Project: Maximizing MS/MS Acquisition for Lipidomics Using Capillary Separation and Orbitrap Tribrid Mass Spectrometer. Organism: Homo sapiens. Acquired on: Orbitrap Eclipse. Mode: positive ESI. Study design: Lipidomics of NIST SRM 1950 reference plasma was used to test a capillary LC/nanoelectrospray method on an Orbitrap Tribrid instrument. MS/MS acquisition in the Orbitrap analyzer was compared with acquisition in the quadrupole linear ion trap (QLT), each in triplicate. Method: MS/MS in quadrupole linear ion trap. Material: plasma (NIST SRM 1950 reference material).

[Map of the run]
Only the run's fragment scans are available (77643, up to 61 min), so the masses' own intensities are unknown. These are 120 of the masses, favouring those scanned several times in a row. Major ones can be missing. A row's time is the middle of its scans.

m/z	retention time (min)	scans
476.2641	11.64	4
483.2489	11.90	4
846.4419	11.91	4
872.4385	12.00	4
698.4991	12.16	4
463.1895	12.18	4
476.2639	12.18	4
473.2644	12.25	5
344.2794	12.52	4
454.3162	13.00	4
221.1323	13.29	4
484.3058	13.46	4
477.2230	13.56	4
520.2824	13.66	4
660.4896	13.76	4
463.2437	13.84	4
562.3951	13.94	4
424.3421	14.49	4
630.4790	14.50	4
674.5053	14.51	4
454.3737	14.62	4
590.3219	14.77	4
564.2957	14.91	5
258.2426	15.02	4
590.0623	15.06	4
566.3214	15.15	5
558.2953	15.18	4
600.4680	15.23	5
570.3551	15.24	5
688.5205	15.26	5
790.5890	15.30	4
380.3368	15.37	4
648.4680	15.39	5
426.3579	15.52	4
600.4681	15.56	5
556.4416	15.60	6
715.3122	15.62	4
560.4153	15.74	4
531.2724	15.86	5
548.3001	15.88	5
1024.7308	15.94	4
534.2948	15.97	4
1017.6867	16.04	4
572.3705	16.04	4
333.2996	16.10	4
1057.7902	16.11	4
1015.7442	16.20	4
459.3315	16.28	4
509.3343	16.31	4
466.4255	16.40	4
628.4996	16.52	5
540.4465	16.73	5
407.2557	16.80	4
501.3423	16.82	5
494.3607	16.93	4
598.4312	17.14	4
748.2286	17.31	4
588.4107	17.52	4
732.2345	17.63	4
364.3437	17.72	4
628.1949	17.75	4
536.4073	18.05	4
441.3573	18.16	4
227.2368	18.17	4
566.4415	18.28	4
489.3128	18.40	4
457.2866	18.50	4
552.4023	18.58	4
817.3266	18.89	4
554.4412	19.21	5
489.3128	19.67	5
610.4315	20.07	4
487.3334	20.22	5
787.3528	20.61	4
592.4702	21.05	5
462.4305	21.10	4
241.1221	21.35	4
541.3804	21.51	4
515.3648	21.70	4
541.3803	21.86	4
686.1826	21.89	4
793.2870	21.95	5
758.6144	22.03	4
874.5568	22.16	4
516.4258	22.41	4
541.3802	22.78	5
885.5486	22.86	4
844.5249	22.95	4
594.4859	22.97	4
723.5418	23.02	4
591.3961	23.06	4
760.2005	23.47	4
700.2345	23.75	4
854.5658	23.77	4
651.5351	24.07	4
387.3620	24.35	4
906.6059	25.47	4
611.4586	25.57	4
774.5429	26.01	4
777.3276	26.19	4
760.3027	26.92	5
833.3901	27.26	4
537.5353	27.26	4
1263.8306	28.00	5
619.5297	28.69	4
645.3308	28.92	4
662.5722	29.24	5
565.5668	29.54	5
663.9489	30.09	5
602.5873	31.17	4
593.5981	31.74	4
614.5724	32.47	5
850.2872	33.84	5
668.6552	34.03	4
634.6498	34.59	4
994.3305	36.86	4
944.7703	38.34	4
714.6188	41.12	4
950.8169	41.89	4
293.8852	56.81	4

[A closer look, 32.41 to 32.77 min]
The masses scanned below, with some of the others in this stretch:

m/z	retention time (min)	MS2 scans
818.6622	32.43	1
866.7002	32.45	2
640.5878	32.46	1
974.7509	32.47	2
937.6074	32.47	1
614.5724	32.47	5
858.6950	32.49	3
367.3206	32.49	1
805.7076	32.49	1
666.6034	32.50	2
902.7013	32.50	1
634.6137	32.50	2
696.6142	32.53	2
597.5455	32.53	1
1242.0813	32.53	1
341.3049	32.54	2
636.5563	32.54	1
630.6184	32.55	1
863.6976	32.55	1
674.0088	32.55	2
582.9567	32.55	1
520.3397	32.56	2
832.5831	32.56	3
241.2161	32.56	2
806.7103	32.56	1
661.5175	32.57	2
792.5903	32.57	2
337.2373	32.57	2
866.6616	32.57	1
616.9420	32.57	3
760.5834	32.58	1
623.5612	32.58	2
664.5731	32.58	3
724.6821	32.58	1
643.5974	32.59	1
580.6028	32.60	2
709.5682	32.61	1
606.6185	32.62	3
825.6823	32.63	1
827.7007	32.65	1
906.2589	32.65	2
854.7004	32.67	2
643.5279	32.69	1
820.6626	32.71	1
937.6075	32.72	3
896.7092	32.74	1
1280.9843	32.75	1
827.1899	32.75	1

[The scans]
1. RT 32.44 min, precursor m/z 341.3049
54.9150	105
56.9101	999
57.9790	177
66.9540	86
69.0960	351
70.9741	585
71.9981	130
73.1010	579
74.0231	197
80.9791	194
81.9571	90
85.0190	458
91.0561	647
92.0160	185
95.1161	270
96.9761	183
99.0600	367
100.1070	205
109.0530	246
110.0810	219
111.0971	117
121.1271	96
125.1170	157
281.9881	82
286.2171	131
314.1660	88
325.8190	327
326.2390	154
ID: No formula scored well. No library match.

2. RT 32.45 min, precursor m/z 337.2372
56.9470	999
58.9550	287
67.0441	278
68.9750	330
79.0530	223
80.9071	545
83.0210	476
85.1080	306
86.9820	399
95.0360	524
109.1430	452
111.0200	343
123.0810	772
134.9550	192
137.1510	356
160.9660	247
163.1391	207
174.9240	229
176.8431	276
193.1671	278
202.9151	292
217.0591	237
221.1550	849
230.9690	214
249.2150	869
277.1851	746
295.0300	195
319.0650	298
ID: Best ion formula, uncertain: C20H33O4+. Some main peaks are unassigned, so the spectrum may be mixed.

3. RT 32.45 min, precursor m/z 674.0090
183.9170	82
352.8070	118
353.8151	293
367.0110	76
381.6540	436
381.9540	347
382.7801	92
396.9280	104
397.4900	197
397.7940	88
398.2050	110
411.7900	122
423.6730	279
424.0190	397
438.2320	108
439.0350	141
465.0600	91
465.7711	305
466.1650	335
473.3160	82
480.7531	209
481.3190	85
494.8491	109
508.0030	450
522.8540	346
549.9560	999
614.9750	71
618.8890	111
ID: Reads as inorganic or metal-containing ion. Confidence 0.65.

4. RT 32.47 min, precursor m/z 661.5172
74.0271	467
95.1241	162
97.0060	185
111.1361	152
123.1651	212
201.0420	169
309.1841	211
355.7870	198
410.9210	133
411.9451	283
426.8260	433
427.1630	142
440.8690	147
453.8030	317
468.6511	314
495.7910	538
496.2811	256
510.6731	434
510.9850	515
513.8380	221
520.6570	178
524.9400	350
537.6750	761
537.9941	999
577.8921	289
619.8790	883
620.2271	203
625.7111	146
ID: The ion is C39H74KO5+. Another ion of the same compound would help confirm this. Some main peaks are unassigned, so the spectrum may be mixed.

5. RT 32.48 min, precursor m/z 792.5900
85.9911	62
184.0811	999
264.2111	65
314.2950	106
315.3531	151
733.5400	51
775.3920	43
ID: Best ion formula, uncertain: C46H83NO7P+.

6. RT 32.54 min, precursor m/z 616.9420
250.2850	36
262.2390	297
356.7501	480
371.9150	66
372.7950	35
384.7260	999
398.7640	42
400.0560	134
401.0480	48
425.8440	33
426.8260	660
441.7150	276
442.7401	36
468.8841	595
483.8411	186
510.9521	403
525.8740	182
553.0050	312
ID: Reads as inorganic or metal-containing ion. Confidence 0.65.

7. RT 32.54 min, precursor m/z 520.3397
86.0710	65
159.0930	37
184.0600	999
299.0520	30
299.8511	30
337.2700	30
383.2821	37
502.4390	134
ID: Best ion formula, uncertain: C26H51NO7P+. Confidence 0.54.
Peak assignments: 184.0600 C8H10NO4+

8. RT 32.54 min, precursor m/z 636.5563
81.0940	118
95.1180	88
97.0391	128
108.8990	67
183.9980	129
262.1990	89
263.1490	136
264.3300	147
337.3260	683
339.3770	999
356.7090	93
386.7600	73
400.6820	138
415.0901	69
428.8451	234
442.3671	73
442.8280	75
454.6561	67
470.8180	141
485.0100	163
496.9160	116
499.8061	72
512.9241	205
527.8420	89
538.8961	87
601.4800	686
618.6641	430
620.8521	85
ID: Best ion formula, uncertain: C37H75NNaO5+. Another ion of the same compound would help confirm this. Some main peaks are unassigned, so the spectrum may be mixed.

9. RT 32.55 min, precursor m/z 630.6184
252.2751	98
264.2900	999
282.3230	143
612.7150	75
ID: The ion is C42H80NO2+. A better scan would help confirm this. Some main peaks are unassigned, so the spectrum may be mixed.

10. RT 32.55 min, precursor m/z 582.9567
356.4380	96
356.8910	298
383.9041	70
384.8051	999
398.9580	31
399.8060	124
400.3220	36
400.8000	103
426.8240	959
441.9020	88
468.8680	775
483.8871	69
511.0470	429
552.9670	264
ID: Reads as inorganic or metal-containing ion. Confidence 0.65.

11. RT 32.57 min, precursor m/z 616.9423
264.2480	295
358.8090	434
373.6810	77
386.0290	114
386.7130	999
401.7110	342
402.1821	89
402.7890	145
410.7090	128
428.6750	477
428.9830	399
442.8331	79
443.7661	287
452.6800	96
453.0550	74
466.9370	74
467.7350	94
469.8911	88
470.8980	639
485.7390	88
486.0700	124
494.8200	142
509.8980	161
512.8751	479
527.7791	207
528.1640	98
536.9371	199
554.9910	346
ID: Reads as inorganic or metal-containing ion. Confidence 0.65.

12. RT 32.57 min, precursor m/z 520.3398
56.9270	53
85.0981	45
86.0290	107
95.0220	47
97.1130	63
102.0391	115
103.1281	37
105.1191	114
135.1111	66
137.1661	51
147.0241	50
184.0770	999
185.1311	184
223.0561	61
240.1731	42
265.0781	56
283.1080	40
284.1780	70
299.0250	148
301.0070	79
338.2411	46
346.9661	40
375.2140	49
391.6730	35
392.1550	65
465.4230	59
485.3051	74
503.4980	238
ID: Best ion formula, uncertain: C26H51NO7P+.

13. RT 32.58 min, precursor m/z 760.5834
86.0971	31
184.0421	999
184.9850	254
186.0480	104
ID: The ion is C42H83NO8P+. A better scan would help confirm this.

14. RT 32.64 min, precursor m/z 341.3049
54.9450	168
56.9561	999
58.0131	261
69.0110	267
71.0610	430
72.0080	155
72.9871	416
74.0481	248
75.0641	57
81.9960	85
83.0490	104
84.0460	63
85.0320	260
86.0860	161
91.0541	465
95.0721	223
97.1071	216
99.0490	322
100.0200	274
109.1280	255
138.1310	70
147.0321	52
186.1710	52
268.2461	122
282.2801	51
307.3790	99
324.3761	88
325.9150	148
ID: No formula scored well. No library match.

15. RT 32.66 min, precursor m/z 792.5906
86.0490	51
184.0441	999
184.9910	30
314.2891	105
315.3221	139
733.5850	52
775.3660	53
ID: Best ion formula, uncertain: C46H83NO7P+.

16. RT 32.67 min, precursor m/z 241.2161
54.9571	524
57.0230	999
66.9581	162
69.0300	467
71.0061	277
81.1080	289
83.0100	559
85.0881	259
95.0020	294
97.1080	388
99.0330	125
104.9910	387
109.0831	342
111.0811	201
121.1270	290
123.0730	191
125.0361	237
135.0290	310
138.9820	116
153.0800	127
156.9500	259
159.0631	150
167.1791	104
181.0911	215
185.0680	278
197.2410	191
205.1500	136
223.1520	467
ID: Best ion formula, uncertain: C15H29O2+. Some main peaks are unassigned, so the spectrum may be mixed.

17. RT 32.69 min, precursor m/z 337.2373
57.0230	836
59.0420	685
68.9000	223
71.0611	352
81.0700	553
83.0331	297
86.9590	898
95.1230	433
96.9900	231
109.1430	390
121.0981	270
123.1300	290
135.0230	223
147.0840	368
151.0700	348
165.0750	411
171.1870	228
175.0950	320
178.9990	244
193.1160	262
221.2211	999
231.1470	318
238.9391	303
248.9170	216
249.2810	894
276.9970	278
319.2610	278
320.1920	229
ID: Best ion formula, uncertain: C20H33O4+. Some main peaks are unassigned, so the spectrum may be mixed.

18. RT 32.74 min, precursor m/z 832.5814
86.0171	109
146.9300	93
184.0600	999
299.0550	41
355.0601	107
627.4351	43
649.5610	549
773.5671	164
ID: C48H83NO8P+; most likely C48H82NO8P as [M+H]+. No structure assigned. A better scan would help confirm this. Confidence 0.87.
Peak assignments: 773.5671 C46H80NO6P+•; 627.4351 C35H64O7P+; 184.0600 C8H10NO4+

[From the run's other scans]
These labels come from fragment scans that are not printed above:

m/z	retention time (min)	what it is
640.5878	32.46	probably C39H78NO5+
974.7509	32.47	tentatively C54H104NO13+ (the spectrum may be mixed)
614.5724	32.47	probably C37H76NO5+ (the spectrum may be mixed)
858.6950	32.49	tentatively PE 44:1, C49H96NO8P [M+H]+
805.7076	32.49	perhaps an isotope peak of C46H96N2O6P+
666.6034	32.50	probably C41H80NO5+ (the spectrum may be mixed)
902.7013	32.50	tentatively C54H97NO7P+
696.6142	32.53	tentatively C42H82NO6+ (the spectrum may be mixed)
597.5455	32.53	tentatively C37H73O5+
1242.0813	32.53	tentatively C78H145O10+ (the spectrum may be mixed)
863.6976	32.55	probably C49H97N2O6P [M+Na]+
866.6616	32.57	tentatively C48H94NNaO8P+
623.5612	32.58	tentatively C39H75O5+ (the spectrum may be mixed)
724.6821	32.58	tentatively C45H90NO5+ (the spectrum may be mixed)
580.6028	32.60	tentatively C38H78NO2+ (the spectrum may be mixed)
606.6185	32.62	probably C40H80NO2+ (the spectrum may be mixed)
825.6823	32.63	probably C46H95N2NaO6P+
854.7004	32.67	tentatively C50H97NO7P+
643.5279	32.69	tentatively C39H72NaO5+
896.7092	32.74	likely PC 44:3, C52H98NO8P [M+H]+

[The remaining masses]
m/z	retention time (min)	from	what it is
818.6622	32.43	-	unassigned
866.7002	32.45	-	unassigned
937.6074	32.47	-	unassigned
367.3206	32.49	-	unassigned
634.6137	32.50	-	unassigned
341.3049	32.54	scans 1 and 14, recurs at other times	unassigned (perhaps background, or a peak's tail)
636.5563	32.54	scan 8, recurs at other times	tentatively C37H75NNaO5+ (the spectrum may be mixed) (perhaps background, or a peak's tail)
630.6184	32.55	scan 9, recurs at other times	probably C42H80NO2+ (the spectrum may be mixed) (perhaps background, or a peak's tail)
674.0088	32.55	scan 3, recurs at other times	probably an inorganic or metal-containing ion (perhaps background, or a peak's tail)
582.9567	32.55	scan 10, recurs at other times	probably an inorganic or metal-containing ion (perhaps background, or a peak's tail)
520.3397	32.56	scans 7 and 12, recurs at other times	tentatively C26H51NO7P+ (perhaps background, or a peak's tail)
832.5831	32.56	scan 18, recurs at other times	probably C48H82NO8P [M+H]+ (perhaps background, or a peak's tail)
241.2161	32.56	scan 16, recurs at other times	tentatively C15H29O2+ (the spectrum may be mixed) (perhaps background, or a peak's tail)
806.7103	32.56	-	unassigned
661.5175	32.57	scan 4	probably C39H74KO5+ (the spectrum may be mixed)
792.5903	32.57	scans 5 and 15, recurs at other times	tentatively C46H83NO7P+ (perhaps background, or a peak's tail)
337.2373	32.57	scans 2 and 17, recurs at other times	tentatively C20H33O4+ (the spectrum may be mixed) (perhaps background, or a peak's tail)
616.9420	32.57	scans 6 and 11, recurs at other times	probably an inorganic or metal-containing ion (perhaps background, or a peak's tail)
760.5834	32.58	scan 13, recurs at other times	probably C42H83NO8P+ (perhaps background, or a peak's tail)
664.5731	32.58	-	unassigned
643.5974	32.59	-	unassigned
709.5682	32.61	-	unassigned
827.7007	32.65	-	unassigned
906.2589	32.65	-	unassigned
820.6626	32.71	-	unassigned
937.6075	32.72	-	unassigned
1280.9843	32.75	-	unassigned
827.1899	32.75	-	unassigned